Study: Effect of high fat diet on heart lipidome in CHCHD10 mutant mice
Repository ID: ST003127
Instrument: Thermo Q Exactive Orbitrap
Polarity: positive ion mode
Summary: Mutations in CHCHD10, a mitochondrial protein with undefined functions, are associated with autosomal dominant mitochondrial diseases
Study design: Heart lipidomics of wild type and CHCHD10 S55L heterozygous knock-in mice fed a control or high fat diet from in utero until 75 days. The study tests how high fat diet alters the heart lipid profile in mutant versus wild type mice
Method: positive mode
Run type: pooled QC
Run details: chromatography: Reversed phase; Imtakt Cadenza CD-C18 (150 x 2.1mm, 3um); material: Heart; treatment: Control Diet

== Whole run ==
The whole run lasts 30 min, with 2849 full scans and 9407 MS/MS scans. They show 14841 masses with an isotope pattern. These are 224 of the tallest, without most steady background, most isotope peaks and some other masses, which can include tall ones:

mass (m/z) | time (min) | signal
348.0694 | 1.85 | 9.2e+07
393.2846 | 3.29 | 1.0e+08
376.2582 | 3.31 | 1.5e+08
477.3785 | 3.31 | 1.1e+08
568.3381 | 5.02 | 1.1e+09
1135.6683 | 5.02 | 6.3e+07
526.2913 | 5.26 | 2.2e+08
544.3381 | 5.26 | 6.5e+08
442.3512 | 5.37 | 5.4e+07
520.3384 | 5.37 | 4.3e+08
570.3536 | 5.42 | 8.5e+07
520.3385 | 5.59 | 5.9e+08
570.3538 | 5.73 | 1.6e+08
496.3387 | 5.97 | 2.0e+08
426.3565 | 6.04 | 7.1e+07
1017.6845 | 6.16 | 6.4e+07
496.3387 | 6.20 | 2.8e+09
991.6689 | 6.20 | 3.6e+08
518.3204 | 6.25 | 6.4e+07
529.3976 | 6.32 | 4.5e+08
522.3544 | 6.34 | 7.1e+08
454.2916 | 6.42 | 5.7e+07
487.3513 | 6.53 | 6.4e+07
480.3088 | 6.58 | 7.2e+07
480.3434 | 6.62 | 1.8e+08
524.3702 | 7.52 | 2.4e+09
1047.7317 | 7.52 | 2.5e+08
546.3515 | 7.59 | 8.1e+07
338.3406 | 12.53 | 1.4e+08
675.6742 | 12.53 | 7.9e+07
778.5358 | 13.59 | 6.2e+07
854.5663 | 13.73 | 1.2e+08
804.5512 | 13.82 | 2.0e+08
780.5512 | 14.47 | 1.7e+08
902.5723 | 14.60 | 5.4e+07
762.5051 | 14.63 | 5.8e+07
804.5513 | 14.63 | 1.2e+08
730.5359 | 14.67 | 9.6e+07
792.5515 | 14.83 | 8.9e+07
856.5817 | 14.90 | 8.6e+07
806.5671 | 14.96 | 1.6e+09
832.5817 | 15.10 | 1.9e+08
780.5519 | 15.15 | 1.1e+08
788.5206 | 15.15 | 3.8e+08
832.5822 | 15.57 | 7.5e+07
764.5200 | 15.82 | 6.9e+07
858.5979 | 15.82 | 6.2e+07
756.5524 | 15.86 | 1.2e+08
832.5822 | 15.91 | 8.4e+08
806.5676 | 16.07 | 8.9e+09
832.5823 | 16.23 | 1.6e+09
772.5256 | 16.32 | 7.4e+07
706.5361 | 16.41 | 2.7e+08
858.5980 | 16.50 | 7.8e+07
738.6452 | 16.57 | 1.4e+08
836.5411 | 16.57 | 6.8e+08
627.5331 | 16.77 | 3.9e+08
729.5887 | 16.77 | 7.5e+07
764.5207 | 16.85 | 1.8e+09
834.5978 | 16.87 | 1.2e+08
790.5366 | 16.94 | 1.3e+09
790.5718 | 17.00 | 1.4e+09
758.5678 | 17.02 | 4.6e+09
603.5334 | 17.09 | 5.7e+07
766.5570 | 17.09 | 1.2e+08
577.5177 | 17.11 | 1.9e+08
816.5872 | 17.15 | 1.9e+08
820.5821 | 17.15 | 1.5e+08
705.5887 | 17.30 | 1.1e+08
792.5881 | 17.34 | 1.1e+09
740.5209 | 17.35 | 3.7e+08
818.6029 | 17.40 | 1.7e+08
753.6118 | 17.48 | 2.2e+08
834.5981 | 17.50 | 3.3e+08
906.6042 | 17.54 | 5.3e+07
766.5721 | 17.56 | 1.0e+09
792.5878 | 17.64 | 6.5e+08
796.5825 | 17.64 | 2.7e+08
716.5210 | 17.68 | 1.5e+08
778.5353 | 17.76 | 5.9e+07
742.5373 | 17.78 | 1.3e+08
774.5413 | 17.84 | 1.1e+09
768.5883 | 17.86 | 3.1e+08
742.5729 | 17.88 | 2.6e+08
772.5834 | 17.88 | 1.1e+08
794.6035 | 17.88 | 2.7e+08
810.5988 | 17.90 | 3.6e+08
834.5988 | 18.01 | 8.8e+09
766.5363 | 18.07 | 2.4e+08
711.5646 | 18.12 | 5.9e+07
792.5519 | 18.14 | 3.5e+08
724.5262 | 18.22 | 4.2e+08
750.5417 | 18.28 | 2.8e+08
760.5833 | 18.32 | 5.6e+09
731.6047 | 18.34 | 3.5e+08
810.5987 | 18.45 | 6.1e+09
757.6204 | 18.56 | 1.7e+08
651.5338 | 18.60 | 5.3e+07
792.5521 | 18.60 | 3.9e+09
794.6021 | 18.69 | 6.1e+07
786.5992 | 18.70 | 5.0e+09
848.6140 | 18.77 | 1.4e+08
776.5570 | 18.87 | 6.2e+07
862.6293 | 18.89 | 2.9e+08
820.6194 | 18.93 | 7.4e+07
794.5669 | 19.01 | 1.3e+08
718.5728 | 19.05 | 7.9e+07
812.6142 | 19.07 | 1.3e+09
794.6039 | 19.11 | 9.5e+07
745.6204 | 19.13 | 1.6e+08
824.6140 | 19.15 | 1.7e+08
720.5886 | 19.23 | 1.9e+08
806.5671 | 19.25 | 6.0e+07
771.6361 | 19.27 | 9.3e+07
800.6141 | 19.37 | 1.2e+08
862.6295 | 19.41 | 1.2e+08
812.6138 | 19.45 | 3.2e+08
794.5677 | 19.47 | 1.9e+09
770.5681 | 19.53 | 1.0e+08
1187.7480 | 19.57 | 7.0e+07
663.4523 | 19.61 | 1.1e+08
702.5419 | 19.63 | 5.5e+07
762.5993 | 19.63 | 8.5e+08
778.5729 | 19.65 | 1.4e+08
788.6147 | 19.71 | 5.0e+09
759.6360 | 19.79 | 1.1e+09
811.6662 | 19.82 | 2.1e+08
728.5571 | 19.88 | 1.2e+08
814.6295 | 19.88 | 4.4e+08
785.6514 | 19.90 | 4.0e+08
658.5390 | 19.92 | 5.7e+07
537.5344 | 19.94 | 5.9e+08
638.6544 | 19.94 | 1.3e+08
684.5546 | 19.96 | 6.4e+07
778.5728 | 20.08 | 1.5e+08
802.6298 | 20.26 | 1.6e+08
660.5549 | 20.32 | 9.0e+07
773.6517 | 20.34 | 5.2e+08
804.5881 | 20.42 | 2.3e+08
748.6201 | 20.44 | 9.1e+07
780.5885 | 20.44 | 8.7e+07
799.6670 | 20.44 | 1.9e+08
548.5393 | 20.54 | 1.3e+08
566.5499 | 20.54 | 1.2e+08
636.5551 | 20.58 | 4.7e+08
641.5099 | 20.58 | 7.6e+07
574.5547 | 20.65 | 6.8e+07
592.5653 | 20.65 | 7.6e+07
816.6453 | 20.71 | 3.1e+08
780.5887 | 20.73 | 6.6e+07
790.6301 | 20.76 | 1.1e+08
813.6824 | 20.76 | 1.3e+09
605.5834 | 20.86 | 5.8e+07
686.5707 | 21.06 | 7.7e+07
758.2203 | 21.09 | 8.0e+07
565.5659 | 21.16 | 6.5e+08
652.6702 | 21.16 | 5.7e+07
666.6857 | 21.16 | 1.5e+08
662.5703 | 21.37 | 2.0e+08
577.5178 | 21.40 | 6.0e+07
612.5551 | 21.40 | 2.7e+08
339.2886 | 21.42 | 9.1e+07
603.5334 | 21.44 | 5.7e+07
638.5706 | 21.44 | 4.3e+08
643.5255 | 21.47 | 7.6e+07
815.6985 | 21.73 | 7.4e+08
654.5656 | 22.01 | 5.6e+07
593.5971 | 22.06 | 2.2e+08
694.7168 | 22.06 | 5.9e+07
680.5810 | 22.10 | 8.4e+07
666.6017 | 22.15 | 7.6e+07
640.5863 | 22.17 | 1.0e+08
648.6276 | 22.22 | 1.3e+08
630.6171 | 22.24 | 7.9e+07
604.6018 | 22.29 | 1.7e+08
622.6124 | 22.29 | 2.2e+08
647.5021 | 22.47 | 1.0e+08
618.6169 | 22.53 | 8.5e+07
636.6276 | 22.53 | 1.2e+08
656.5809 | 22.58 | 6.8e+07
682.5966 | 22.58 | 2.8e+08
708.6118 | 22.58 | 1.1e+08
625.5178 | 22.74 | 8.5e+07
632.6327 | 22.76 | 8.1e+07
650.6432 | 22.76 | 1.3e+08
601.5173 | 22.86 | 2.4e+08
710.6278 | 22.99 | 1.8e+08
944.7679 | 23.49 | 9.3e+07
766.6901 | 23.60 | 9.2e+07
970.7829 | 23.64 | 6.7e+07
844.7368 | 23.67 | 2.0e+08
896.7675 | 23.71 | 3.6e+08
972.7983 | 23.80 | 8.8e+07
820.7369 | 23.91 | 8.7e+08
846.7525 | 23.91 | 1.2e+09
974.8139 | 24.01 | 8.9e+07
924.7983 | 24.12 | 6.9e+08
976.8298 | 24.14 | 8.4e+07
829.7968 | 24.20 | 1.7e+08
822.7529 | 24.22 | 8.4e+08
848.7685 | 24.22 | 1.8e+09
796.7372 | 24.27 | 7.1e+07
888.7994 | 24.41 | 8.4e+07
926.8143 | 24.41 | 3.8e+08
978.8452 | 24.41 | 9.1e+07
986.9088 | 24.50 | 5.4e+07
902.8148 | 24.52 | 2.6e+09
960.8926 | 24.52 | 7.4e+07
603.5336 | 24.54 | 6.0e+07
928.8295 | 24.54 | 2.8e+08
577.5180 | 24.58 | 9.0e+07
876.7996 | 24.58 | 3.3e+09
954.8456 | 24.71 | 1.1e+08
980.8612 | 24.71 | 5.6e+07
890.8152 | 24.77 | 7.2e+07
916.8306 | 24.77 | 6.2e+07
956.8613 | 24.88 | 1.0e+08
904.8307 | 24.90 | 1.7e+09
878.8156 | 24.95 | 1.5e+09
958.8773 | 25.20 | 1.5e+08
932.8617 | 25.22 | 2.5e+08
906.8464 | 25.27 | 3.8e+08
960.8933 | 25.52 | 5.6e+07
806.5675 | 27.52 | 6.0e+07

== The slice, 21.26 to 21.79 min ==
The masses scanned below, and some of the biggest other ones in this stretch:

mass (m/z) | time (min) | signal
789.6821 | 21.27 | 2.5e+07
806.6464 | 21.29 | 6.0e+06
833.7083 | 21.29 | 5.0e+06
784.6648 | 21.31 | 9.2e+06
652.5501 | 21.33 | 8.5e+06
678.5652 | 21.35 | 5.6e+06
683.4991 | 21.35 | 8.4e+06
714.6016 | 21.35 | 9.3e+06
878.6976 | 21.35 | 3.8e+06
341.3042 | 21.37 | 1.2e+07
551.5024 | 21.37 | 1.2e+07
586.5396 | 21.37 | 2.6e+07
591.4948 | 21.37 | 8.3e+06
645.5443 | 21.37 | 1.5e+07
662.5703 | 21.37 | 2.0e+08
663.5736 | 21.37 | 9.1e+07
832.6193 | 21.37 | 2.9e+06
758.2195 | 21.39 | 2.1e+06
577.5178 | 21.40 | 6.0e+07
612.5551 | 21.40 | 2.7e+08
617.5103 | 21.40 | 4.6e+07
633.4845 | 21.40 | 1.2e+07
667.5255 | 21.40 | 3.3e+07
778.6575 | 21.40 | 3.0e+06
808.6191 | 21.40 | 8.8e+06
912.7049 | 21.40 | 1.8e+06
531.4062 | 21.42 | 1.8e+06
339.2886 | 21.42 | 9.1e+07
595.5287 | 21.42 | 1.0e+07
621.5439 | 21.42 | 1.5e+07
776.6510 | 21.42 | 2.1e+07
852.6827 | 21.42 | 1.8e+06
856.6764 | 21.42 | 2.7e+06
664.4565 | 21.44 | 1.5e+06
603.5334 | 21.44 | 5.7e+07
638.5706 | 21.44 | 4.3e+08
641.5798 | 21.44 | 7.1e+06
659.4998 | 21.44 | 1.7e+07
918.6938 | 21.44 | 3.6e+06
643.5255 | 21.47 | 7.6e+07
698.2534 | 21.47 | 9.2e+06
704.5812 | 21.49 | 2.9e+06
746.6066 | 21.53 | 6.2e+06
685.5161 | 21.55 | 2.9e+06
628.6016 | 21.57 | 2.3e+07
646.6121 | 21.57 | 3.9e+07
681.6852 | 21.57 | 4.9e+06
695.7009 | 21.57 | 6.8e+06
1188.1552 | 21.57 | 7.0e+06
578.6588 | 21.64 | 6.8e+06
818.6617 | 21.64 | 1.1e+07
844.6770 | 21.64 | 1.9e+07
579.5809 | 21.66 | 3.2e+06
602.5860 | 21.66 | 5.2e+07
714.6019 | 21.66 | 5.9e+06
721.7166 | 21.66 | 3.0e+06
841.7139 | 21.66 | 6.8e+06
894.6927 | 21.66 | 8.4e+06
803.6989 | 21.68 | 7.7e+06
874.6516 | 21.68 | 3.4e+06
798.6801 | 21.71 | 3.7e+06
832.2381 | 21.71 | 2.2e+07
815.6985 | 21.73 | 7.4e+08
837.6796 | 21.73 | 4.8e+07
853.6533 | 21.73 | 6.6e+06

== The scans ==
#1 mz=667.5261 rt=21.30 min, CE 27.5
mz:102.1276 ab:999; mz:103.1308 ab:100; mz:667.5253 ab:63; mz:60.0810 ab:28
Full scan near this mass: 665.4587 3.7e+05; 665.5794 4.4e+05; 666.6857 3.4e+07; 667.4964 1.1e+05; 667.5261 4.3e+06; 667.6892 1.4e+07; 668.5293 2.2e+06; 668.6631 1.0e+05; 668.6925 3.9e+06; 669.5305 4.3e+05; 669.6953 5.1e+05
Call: Composition C41H72NaO5+; not identified further. Another ion of the same compound would help confirm this. Some main peaks are unassigned, so the spectrum may be mixed. The spectrum may be mixed.

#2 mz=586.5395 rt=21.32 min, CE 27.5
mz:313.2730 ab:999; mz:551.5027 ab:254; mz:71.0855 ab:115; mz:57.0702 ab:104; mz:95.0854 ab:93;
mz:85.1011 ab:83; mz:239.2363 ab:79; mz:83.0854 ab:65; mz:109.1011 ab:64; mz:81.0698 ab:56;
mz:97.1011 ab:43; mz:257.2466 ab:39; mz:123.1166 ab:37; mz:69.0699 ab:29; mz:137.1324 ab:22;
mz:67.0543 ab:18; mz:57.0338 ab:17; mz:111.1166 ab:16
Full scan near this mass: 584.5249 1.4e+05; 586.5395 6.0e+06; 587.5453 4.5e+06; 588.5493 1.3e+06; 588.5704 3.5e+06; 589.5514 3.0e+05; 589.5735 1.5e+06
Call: [M+NH4]+ of DG 16:0_16:0, C35H68O5 (rule-based lipid annotation). The spectrum gives chain length, not branching or attachment site.
Peaks:
m/z 57.0702 C4H9+
m/z 71.0855 C5H11+
m/z 81.0698 C6H9+
m/z 83.0854 C6H11+
m/z 85.1011 C6H13+
m/z 95.0854 C7H11+
m/z 97.1011 C7H13+
m/z 109.1011 C8H13+
m/z 239.2363 C16H31O+
m/z 313.2730 C19H37O3+
m/z 551.5027 C35H67O4+

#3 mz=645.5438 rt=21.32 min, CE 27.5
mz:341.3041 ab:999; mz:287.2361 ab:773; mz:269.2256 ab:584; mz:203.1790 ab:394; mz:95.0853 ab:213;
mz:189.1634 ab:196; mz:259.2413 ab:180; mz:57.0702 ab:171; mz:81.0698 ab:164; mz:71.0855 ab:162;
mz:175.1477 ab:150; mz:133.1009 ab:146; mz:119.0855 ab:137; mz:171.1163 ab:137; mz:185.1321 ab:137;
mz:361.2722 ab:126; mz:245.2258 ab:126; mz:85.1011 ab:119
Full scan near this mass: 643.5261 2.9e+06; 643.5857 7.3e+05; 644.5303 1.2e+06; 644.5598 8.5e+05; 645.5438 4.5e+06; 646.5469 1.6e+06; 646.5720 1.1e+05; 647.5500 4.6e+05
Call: Comes out with scan 1, and together they fit one molecule, C41H72O5, as [M+Na]+ there and [M+H]+ here. The ion is then C41H73O5+.
Peaks:
m/z 57.0702 C4H9+
m/z 71.0855 C5H11+
m/z 81.0698 C6H9+
m/z 85.1011 C6H13+
m/z 95.0853 C7H11+
m/z 119.0855 C9H11+
m/z 133.1009 C10H13+
m/z 171.1163 C13H15+
m/z 175.1477 C13H19+
m/z 185.1321 C14H17+
m/z 189.1634 C14H21+
m/z 203.1790 C15H23+
m/z 245.2258 C18H29+
m/z 259.2413 C19H31+
m/z 269.2256 C20H29+
m/z 287.2361 C20H31O+
m/z 341.3041 C21H41O3+
m/z 361.2722 C23H37O3+

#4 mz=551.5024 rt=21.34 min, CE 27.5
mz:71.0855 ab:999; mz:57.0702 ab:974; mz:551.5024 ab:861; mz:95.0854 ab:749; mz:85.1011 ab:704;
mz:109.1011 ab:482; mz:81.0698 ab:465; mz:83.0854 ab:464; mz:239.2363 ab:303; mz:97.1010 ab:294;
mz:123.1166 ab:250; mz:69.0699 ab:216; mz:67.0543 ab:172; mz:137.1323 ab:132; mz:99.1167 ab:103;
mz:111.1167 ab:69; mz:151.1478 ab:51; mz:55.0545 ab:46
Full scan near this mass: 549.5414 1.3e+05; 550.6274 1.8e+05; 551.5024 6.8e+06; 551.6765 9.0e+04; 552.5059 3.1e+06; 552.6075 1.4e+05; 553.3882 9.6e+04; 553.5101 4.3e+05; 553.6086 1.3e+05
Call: Appears at about the same time as scan 2, and the two masses fit one molecule, C35H68O5, as [M+NH4]+ there and [M+H-H2O]+ here. The ion is then C35H67O4+.
Peaks:
m/z 55.0545 C4H7+
m/z 57.0702 C4H9+
m/z 67.0543 C5H7+
m/z 69.0699 C5H9+
m/z 71.0855 C5H11+
m/z 81.0698 C6H9+
m/z 83.0854 C6H11+
m/z 85.1011 C6H13+
m/z 95.0854 C7H11+
m/z 97.1010 C7H13+
m/z 99.1167 C7H15+
m/z 109.1011 C8H13+
m/z 111.1167 C8H15+
m/z 123.1166 C9H15+
m/z 137.1323 C10H17+
m/z 151.1478 C11H19+
m/z 239.2363 C16H31O+
m/z 551.5024 precursor

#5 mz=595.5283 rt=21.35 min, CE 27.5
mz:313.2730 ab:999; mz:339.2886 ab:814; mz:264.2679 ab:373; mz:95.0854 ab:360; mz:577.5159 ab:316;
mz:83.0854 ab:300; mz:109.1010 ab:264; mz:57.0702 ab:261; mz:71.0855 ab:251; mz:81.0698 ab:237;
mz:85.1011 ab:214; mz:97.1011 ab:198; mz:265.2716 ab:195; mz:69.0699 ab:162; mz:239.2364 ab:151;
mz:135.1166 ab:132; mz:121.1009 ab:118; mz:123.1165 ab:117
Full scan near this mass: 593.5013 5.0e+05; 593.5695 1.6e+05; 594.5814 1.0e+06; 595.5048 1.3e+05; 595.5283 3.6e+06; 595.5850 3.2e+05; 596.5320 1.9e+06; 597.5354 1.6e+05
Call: Best ion formula, uncertain: C37H71O5+.
Peaks:
m/z 57.0702 C4H9+
m/z 69.0699 C5H9+
m/z 71.0855 C5H11+
m/z 81.0698 C6H9+
m/z 83.0854 C6H11+
m/z 85.1011 C6H13+
m/z 95.0854 C7H11+
m/z 97.1011 C7H13+
m/z 109.1010 C8H13+
m/z 121.1009 C9H13+
m/z 123.1165 C9H15+
m/z 135.1166 C10H15+
m/z 239.2364 C16H31O+
m/z 313.2730 C19H37O3+
m/z 339.2886 C21H39O3+

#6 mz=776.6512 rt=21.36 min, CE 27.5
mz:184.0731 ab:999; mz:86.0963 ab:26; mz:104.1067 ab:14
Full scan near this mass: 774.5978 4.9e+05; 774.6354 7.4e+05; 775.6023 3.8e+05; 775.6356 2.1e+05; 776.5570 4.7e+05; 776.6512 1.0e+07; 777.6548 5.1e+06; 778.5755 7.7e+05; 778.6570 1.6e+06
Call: Likely formula C44H90NO7P ([M+H]+, ion C44H91NO7P+).

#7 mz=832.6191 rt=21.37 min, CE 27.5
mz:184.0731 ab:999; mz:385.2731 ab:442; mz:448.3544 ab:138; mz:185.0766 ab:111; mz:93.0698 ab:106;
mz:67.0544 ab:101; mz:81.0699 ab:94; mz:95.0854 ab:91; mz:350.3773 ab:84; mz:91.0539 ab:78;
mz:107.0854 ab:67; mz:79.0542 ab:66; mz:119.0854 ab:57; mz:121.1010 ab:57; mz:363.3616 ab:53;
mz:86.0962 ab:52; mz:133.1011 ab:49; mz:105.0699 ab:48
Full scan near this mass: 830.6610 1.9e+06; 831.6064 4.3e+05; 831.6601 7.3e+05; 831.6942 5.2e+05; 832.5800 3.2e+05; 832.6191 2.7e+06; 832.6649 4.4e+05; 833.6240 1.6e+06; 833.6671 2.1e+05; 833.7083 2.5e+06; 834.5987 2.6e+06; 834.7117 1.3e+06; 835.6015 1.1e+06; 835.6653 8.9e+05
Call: Composition C49H87NO7P+; not identified further.
Peaks:
m/z 67.0544 C5H7+
m/z 79.0542 C6H7+
m/z 81.0699 C6H9+
m/z 86.0962 C5H12N+
m/z 91.0539 C7H7+
m/z 93.0698 C7H9+
m/z 95.0854 C7H11+
m/z 105.0699 C8H9+
m/z 107.0854 C8H11+
m/z 119.0854 C9H11+
m/z 121.1010 C9H13+
m/z 133.1011 C10H13+
m/z 350.3773 C24H48N+
m/z 363.3616 C25H47O+
m/z 385.2731 C25H37O3+
m/z 448.3544 C24H51NO4P+

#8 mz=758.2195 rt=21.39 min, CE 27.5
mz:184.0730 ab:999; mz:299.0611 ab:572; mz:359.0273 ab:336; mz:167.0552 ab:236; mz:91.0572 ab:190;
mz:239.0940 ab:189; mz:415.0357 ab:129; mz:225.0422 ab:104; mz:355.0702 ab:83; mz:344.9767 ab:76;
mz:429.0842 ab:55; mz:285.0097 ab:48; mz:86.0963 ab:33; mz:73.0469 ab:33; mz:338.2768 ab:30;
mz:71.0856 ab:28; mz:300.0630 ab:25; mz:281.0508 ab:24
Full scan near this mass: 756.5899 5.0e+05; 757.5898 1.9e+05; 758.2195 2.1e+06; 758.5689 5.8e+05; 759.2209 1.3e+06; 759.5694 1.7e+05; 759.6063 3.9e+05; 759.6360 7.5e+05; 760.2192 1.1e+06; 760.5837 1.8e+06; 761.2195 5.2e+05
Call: Reads as siloxane background ion.

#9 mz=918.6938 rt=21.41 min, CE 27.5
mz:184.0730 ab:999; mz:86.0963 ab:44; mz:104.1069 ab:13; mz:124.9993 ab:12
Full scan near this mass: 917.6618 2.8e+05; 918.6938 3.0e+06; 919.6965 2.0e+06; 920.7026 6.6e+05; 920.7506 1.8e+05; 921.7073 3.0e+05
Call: Likely formula C54H96NO8P ([M+H]+, ion C54H97NO8P+). Likely class: Glycerophospholipids.
Peaks:
m/z 86.0963 C5H12N+

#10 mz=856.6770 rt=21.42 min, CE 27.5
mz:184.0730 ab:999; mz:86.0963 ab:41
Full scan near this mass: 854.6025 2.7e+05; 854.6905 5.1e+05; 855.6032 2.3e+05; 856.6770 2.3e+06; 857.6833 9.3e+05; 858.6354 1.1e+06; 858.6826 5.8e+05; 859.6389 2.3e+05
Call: Likely formula C49H94NO8P ([M+H]+, ion C49H95NO8P+).
Peaks:
m/z 86.0963 C5H12N+

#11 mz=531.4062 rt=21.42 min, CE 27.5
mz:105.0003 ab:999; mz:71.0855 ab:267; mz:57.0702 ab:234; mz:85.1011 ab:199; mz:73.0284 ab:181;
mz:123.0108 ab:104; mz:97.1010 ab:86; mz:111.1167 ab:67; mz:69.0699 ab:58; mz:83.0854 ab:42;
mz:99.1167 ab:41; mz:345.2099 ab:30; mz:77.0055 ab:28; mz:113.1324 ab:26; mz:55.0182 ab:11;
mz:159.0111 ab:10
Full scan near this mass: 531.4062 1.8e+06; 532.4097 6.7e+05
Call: [M+H]+ of C30H58O5S; probably CCCCCCCCCCCCOC(=O)CCSCCC(=O)OCCCCCCC(O)CCCCC or a near isomer.
Peaks:
m/z 57.0702 C4H9+
m/z 69.0699 C5H9+
m/z 71.0855 C5H11+
m/z 73.0284 C3H5O2+
m/z 83.0854 C6H11+
m/z 85.1011 C6H13+
m/z 97.1010 C7H13+
m/z 99.1167 C7H15+
m/z 105.0003 C3H5O2S+
m/z 111.1167 C8H15+
m/z 123.0108 C3H7O3S+

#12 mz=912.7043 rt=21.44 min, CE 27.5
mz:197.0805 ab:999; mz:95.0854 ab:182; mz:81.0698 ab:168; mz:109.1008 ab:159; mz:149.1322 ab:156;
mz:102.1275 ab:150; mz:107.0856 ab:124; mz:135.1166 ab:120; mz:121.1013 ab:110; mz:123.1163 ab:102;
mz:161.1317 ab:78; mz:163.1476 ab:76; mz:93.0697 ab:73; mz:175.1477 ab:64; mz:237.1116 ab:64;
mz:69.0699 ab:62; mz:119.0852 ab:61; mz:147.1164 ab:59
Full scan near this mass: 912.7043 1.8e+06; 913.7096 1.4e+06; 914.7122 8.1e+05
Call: Likely formula C59H90O6 ([M+NH4]+, ion C59H94NO6+).
Peaks:
m/z 69.0699 C5H9+
m/z 81.0698 C6H9+
m/z 93.0697 C7H9+
m/z 95.0854 C7H11+
m/z 107.0856 C8H11+
m/z 109.1008 C8H13+
m/z 119.0852 C9H11+
m/z 121.1013 C9H13+
m/z 123.1163 C9H15+
m/z 135.1166 C10H15+
m/z 147.1164 C11H15+
m/z 149.1322 C11H17+
m/z 161.1317 C12H17+
m/z 163.1476 C12H19+
m/z 175.1477 C13H19+
m/z 197.0805 C10H13O4+
m/z 237.1116 C13H17O4+

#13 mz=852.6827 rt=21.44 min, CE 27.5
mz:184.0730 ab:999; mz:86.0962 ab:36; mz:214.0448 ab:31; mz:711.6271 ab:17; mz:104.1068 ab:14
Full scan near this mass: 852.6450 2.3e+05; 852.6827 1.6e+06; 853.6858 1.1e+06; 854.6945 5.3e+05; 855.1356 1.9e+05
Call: [M+H]+ of PC O-42:4, C50H94NO7P (rule-based lipid annotation). Only the total of carbons and double bonds is known.

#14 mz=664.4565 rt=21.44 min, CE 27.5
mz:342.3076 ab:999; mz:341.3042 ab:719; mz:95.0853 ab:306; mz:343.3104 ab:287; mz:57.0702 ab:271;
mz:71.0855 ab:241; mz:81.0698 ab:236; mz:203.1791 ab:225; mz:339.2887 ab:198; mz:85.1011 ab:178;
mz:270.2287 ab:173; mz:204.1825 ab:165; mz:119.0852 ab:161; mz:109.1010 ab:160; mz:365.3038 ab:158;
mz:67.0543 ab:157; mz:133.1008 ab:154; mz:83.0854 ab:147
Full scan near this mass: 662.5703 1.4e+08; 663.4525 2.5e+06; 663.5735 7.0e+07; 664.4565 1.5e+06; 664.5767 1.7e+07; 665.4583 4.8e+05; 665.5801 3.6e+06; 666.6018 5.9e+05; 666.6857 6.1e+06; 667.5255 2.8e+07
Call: By mass alone: 133.1008 C10H13+, 119.0852 C9H11+, 109.1010 C8H13+, 95.0853 C7H11+, 85.1011 C6H13+, 83.0854 C6H11+, 81.0698 C6H9+, 71.0855 C5H11+, 67.0543 C5H7+, 57.0702 C4H9+. Formula: undetermined. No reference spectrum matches. The spectrum may be mixed.

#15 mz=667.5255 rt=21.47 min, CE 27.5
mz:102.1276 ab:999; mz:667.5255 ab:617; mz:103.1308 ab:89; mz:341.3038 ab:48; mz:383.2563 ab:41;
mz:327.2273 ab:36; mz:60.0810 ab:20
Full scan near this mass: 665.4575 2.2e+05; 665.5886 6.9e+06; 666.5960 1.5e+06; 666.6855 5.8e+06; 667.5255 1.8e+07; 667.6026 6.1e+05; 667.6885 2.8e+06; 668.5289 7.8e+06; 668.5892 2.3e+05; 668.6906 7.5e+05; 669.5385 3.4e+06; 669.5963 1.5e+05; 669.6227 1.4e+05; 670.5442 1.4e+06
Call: Comes out with scan 3, and together they fit one molecule, C41H72O5, as [M+H]+ there and [M+Na]+ here. So this ion is probably C41H72NaO5+.

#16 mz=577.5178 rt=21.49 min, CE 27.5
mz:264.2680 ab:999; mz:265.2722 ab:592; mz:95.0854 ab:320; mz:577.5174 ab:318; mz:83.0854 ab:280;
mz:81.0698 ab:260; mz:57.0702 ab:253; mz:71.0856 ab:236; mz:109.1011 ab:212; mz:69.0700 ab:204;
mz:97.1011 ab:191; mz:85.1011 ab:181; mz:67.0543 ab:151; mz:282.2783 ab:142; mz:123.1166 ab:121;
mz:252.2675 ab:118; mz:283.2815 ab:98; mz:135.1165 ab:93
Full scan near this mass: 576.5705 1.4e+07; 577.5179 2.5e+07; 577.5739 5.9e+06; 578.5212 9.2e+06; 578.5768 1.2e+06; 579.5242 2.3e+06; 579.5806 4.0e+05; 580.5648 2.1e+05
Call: Elutes with scan 5, and the two masses fit one molecule, C37H70O5, as [M+H]+ there and [M+H-H2O]+ here. The ion is then C37H69O4+.
Peaks:
m/z 57.0702 C4H9+
m/z 67.0543 C5H7+
m/z 69.0700 C5H9+
m/z 71.0856 C5H11+
m/z 81.0698 C6H9+
m/z 83.0854 C6H11+
m/z 85.1011 C6H13+
m/z 95.0854 C7H11+
m/z 97.1011 C7H13+
m/z 109.1011 C8H13+
m/z 123.1166 C9H15+
m/z 135.1165 C10H15+
m/z 577.5174 precursor

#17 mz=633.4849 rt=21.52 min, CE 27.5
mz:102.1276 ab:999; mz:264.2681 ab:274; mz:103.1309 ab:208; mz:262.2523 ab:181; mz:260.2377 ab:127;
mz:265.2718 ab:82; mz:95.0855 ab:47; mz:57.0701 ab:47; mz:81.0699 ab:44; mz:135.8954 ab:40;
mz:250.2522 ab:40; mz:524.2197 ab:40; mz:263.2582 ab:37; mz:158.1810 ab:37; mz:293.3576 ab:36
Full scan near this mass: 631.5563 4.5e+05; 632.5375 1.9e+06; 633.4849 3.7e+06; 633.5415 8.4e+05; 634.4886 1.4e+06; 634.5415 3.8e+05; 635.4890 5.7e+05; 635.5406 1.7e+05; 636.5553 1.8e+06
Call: Comes out with scan 5, and the two masses fit one molecule, C37H70O5, as [M+H]+ there and [M+K]+ here. The ion is then C37H70KO5+.

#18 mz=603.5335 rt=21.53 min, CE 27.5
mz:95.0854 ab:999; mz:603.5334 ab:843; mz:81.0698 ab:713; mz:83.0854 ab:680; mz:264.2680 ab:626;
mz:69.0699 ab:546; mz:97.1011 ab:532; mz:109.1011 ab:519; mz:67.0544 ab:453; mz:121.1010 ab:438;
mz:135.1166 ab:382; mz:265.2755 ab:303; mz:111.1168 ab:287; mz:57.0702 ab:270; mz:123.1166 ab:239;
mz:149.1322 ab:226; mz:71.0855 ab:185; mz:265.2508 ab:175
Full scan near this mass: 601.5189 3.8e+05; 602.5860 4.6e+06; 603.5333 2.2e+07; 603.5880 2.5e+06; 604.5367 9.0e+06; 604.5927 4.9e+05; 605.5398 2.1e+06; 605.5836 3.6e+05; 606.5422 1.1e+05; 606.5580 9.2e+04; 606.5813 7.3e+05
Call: Best ion formula, uncertain: C39H71O4+.
Peaks:
m/z 57.0702 C4H9+
m/z 67.0544 C5H7+
m/z 69.0699 C5H9+
m/z 71.0855 C5H11+
m/z 81.0698 C6H9+
m/z 83.0854 C6H11+
m/z 95.0854 C7H11+
m/z 97.1011 C7H13+
m/z 109.1011 C8H13+
m/z 111.1168 C8H15+
m/z 121.1010 C9H13+
m/z 123.1166 C9H15+
m/z 135.1166 C10H15+
m/z 149.1322 C11H17+
m/z 603.5334 precursor

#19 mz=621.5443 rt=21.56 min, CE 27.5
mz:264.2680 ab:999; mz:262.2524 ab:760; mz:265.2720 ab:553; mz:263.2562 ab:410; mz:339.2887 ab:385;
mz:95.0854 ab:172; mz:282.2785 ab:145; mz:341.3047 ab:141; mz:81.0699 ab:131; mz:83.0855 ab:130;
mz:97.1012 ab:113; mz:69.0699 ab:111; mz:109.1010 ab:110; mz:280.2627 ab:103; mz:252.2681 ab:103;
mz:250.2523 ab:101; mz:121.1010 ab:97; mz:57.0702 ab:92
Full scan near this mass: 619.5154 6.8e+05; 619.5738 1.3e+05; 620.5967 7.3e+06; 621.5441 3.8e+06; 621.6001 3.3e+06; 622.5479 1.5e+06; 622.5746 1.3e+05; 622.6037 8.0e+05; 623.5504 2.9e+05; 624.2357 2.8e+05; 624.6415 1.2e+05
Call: Best ion formula, uncertain: C39H73O5+. Some main peaks are unassigned, so the spectrum may be mixed.

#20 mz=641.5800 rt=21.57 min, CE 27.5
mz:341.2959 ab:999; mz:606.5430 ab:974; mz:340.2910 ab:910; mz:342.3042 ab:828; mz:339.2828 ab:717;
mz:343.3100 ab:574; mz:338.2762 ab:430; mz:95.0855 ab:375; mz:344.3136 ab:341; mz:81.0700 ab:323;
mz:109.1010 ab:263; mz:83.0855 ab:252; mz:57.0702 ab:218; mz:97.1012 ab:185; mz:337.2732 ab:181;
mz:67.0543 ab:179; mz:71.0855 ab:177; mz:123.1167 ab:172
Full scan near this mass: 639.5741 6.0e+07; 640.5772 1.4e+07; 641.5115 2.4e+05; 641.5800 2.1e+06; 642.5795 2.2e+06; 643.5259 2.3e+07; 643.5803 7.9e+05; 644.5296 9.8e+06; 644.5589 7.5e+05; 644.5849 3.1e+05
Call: Precursor loses H2O + NH3 to 606.5430. By mass alone: 123.1167 C9H15+, 109.1010 C8H13+, 97.1012 C7H13+, 95.0855 C7H11+, 83.0855 C6H11+, 81.0700 C6H9+, 71.0855 C5H11+, 67.0543 C5H7+, 57.0702 C4H9+. Formula: undetermined. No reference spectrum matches.

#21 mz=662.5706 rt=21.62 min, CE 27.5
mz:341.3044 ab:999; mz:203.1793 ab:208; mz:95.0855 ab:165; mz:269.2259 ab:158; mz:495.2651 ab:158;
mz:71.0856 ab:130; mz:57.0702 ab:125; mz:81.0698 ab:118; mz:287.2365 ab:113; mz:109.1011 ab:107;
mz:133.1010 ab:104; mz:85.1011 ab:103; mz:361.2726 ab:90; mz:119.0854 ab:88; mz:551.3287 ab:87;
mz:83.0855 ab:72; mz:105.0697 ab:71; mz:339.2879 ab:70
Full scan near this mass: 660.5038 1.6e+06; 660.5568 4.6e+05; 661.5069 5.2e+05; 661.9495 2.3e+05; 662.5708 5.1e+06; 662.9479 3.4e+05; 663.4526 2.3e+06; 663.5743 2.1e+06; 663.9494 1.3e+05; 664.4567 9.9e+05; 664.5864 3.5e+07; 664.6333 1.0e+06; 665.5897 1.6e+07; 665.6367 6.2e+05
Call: This mass peaks at the same time as that of scan 3, and together they fit one molecule, C41H72O5, as [M+H]+ there and [M+NH4]+ here. [M+NH4]+ of DG 18:0_20:4, C41H72O5 (rule-based lipid annotation). Double-bond positions are not determined.
Peaks:
m/z 57.0702 C4H9+
m/z 71.0856 C5H11+
m/z 81.0698 C6H9+
m/z 83.0855 C6H11+
m/z 85.1011 C6H13+
m/z 95.0855 C7H11+
m/z 105.0697 C8H9+
m/z 109.1011 C8H13+
m/z 119.0854 C9H11+
m/z 133.1010 C10H13+
m/z 203.1793 C15H23+
m/z 269.2259 C20H29+
m/z 287.2365 C20H31O+
m/z 339.2879 C21H39O3+
m/z 341.3044 C21H41O3+
m/z 361.2726 C23H37O3+

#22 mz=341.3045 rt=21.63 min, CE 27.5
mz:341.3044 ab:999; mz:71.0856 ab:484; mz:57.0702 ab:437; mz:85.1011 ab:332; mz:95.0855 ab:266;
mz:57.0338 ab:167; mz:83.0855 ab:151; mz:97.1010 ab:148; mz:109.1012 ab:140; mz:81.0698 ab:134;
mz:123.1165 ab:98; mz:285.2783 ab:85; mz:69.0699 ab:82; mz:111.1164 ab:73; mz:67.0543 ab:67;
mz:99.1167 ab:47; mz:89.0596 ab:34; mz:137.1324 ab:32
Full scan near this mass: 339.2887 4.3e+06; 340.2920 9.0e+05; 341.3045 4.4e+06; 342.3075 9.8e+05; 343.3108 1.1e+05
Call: Comes out with scan 21, which has this ion among its fragments, so it may be a piece broken off in the ion source. From this scan alone: Composition C21H41O3+; not identified further.
Peaks:
m/z 57.0338 C3H5O+
m/z 57.0702 C4H9+
m/z 67.0543 C5H7+
m/z 69.0699 C5H9+
m/z 71.0856 C5H11+
m/z 81.0698 C6H9+
m/z 83.0855 C6H11+
m/z 85.1011 C6H13+
m/z 95.0855 C7H11+
m/z 97.1010 C7H13+
m/z 99.1167 C7H15+
m/z 109.1012 C8H13+
m/z 111.1164 C8H15+
m/z 123.1165 C9H15+
m/z 137.1324 C10H17+
m/z 285.2783 C18H37O2+
m/z 341.3044 precursor

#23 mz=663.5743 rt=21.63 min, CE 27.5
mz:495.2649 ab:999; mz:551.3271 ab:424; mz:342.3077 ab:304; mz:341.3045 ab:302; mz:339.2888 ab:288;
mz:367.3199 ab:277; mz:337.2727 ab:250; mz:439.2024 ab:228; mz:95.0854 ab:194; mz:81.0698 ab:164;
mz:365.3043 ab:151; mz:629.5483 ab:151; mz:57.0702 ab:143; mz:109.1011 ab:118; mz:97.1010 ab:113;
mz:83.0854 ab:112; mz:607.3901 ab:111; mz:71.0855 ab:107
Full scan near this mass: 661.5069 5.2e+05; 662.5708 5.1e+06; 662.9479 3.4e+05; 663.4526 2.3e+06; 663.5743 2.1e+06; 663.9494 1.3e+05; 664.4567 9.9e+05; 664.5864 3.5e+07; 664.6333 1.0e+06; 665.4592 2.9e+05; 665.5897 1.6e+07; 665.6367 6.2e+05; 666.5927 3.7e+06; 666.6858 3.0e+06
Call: Composition C41H76NO5+; not identified further. What was isolated is the M+1 isotope of that ion. The spectrum may be mixed.

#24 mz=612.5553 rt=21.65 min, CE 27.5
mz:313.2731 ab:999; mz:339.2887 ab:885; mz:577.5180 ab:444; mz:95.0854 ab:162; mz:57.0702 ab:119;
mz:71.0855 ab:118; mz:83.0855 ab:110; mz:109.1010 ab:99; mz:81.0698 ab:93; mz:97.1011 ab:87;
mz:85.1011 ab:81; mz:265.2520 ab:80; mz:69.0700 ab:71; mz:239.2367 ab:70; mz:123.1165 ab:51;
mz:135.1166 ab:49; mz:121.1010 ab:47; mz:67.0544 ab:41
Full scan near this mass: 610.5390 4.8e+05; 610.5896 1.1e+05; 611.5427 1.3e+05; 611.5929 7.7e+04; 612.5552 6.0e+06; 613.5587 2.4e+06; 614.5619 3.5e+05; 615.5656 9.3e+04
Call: This mass peaks at the same time as that of scan 5, and the two masses fit one molecule, C37H70O5, as [M+H]+ there and [M+NH4]+ here. The fragments point to diacylglycerol: DG 16:0_18:1, C37H70O5, [M+NH4]+. Double-bond positions are not determined.
Peaks:
m/z 57.0702 C4H9+
m/z 67.0544 C5H7+
m/z 69.0700 C5H9+
m/z 71.0855 C5H11+
m/z 81.0698 C6H9+
m/z 83.0855 C6H11+
m/z 85.1011 C6H13+
m/z 95.0854 C7H11+
m/z 97.1011 C7H13+
m/z 109.1010 C8H13+
m/z 121.1010 C9H13+
m/z 123.1165 C9H15+
m/z 135.1166 C10H15+
m/z 239.2367 C16H31O+
m/z 265.2520 C18H33O+
m/z 313.2731 C19H37O3+
m/z 339.2887 C21H39O3+
m/z 577.5180 C37H69O4+

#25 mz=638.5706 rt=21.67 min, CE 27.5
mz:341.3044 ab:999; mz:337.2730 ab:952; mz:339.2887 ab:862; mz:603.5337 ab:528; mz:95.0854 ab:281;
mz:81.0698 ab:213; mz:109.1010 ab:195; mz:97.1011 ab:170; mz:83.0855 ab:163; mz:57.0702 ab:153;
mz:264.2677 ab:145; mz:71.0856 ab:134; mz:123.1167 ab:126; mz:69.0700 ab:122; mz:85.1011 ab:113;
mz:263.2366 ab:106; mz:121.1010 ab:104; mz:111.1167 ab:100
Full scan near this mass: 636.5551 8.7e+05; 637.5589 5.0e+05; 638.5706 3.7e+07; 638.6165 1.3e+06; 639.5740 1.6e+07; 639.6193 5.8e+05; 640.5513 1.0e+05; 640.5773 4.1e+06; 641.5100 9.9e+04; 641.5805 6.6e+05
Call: Appears at about the same time as scan 19, and together they fit one molecule, C39H72O5, as [M+H]+ there and [M+NH4]+ here. [M+NH4]+ of DG 36:2, C39H72O5 (rule-based lipid annotation).
Peaks:
m/z 57.0702 C4H9+
m/z 69.0700 C5H9+
m/z 71.0856 C5H11+
m/z 81.0698 C6H9+
m/z 83.0855 C6H11+
m/z 85.1011 C6H13+
m/z 95.0854 C7H11+
m/z 97.1011 C7H13+
m/z 109.1010 C8H13+
m/z 111.1167 C8H15+
m/z 121.1010 C9H13+
m/z 123.1167 C9H15+
m/z 263.2366 C18H31O+
m/z 264.2677 C18H34N+
m/z 337.2730 C21H37O3+
m/z 339.2887 C21H39O3+
m/z 341.3044 C21H41O3+
m/z 603.5337 C39H71O4+

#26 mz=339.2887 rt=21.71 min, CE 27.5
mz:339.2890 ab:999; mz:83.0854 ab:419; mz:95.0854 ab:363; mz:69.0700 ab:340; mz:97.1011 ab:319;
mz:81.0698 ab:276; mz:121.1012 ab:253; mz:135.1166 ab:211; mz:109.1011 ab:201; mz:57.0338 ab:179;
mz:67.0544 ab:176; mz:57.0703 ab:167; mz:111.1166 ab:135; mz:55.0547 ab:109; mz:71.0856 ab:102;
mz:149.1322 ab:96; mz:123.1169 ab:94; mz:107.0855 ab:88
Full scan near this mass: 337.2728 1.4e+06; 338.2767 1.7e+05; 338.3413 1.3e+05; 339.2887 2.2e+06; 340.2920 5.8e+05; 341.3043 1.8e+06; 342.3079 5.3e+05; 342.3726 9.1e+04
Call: Comes out with scan 24, which has this ion among its fragments, so it may be a piece formed before the scan. Without that clue: Composition C21H39O3+; not identified further. Likely class: Glycerolipids.
Peaks:
m/z 55.0547 C4H7+
m/z 57.0338 C3H5O+
m/z 57.0703 C4H9+
m/z 67.0544 C5H7+
m/z 69.0700 C5H9+
m/z 71.0856 C5H11+
m/z 81.0698 C6H9+
m/z 83.0854 C6H11+
m/z 95.0854 C7H11+
m/z 97.1011 C7H13+
m/z 107.0855 C8H11+
m/z 109.1011 C8H13+
m/z 111.1166 C8H15+
m/z 121.1012 C9H13+
m/z 123.1169 C9H15+
m/z 135.1166 C10H15+
m/z 149.1322 C11H17+
m/z 339.2890 precursor

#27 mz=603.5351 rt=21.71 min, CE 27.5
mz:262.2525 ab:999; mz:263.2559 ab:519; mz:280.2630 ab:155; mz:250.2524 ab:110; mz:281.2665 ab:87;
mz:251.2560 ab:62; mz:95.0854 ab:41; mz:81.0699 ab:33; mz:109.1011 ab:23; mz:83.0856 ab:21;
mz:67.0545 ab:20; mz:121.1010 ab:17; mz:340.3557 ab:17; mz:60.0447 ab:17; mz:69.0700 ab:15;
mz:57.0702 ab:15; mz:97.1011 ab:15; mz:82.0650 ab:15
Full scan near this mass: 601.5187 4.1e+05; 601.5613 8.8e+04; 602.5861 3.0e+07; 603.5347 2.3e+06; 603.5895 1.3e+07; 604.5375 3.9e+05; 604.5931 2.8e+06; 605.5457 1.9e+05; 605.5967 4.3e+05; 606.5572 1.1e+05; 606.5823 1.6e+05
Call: Elutes with scan 25, and together they fit one molecule, C39H72O5, as [M+NH4]+ there and [M+H-H2O]+ here. The ion is then C39H71O4+.

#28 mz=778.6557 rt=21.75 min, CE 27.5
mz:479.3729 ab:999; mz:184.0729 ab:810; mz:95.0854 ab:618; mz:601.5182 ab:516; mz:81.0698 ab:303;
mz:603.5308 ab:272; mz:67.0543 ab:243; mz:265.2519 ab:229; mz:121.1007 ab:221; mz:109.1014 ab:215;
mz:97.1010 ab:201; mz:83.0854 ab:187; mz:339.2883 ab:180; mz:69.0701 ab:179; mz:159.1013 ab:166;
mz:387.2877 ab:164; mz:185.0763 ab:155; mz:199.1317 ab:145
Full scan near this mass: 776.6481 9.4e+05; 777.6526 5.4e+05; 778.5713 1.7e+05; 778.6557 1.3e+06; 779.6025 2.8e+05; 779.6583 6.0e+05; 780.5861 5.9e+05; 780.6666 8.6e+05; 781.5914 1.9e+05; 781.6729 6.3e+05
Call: By mass alone: 159.1013 C8H15O3+, 121.1007 C9H13+, 109.1014 C8H13+, 97.1010 C7H13+, 95.0854 C7H11+, 83.0854 C6H11+, 81.0698 C6H9+, 69.0701 C5H9+, 67.0543 C5H7+. Formula: undetermined. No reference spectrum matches.

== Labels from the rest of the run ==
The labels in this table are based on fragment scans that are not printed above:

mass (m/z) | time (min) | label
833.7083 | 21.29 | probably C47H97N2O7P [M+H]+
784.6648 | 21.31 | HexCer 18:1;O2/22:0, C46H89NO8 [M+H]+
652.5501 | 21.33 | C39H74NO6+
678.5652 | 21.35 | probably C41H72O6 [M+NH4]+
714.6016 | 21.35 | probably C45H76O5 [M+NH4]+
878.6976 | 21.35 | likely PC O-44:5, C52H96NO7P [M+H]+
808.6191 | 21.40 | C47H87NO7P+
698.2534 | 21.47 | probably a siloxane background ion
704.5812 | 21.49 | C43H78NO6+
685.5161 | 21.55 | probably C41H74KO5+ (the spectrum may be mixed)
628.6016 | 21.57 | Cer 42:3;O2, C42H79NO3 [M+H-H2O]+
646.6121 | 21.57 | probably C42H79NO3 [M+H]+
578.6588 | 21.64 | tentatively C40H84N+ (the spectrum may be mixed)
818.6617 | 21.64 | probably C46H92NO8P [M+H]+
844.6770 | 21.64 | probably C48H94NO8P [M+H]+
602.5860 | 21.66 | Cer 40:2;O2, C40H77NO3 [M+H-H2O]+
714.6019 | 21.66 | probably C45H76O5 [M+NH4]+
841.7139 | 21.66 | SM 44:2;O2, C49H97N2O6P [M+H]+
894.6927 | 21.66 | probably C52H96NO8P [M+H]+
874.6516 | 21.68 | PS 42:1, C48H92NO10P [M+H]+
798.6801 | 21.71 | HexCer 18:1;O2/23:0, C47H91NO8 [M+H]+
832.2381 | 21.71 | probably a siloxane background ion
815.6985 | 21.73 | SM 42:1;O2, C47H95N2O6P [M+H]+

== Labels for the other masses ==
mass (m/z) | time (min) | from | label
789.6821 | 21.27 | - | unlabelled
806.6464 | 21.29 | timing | probably [M+Na]+ of the molecule that gives 784.6648 (HexCer 18:1;O2/22:0)
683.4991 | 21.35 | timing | probably [M+K]+ of the molecule that gives 662.5703 (DG 18:0_20:4)
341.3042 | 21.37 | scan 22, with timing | C21H41O3+, probably an in-source fragment of the molecule that gives 662.5703 (DG 18:0_20:4)
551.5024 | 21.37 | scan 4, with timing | probably [M+H-H2O]+ of the molecule that gives 586.5396 (DG 16:0_16:0)
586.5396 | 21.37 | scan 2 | DG 16:0_16:0, C35H68O5 [M+NH4]+
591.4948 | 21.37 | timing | probably [M+Na]+ of the molecule that gives 586.5396 (DG 16:0_16:0)
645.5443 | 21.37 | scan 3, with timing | probably [M+H]+ of the molecule that gives 662.5703 (DG 18:0_20:4)
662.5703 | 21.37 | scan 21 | DG 18:0_20:4, C41H72O5 [M+NH4]+
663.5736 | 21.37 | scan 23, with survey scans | probably an isotope peak of 662.5703
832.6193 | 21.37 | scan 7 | C49H87NO7P+
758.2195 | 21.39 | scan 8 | probably a siloxane background ion
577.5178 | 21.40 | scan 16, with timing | probably [M+H-H2O]+ of the molecule that gives 612.5551 (DG 16:0_18:1)
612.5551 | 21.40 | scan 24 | DG 16:0_18:1, C37H70O5 [M+NH4]+
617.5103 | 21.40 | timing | probably [M+Na]+ of the molecule that gives 612.5551 (DG 16:0_18:1)
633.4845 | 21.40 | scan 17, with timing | probably [M+K]+ of the molecule that gives 612.5551 (DG 16:0_18:1)
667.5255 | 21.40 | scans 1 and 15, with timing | probably [M+Na]+ of the molecule that gives 662.5703 (DG 18:0_20:4)
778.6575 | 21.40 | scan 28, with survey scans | probably an isotope peak of 776.6510
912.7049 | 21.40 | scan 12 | probably C59H90O6 [M+NH4]+
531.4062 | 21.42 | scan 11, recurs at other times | likely CCCCCCCCCCCCOC(=O)CCSCCC(=O)OCCCCCCC(O)CCCCC or an isomer, C30H58O5S [M+H]+, usually a lab contaminant (perhaps background, or a peak's tail)
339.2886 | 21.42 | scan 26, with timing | C21H39O3+, probably an in-source fragment of the molecule that gives 638.5706 (DG 36:2)
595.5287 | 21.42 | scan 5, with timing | probably [M+H]+ of the molecule that gives 612.5551 (DG 16:0_18:1)
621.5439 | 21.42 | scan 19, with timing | probably [M+H]+ of the molecule that gives 638.5706 (DG 36:2)
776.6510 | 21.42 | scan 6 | probably C44H90NO7P [M+H]+
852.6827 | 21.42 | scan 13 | PC O-42:4, C50H94NO7P [M+H]+
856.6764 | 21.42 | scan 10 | probably C49H94NO8P [M+H]+
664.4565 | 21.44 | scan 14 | unlabelled
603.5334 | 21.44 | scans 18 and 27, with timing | probably [M+H-H2O]+ of the molecule that gives 638.5706 (DG 36:2)
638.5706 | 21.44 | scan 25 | DG 36:2, C39H72O5 [M+NH4]+
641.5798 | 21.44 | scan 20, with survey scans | probably an isotope peak of 638.5706
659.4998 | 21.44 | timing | probably [M+K]+ of the molecule that gives 638.5706 (DG 36:2)
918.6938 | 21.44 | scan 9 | probably C54H96NO8P [M+H]+
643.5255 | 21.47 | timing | probably [M+Na]+ of the molecule that gives 638.5706 (DG 36:2)
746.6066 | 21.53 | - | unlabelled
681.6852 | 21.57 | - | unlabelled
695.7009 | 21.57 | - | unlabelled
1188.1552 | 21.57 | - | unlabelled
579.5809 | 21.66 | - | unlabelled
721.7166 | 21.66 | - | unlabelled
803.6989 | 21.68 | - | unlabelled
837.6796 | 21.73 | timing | probably [M+Na]+ of the molecule that gives 815.6985 (SM 42:1;O2)
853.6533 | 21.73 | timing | probably [M+K]+ of the molecule that gives 815.6985 (SM 42:1;O2)

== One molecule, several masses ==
- At 21.31 min, 2 masses probably come from one molecule, HexCer 18:1;O2/22:0 (C46H89NO8): 784.6648 [M+H]+ and 806.6464 [M+Na]+.
- At 21.37 min, 5 masses probably come from one molecule, DG 18:0_20:4 (C41H72O5): 662.5703 [M+NH4]+, 645.5443 [M+H]+, 667.5255 [M+Na]+, 683.4991 [M+K]+ and 341.3042 fragment.
- At 21.37 min, 3 masses probably come from one molecule, DG 16:0_16:0 (C35H68O5): 586.5396 [M+NH4]+, 591.4948 [M+Na]+ and 551.5024 [M+H-H2O]+.
- At 21.40 min, 5 masses probably come from one molecule, DG 16:0_18:1 (C37H70O5): 612.5551 [M+NH4]+, 595.5287 [M+H]+, 617.5103 [M+Na]+, 633.4845 [M+K]+ and 577.5178 [M+H-H2O]+.
- At 21.44 min, 6 masses probably come from one molecule, DG 36:2 (C39H72O5): 638.5706 [M+NH4]+, 621.5439 [M+H]+, 643.5255 [M+Na]+, 659.4998 [M+K]+, 603.5334 [M+H-H2O]+ and 339.2886 fragment.
- At 21.73 min, 3 masses probably come from one molecule, SM 42:1;O2 (C47H95N2O6P): 815.6985 [M+H]+, 837.6796 [M+Na]+ and 853.6533 [M+K]+.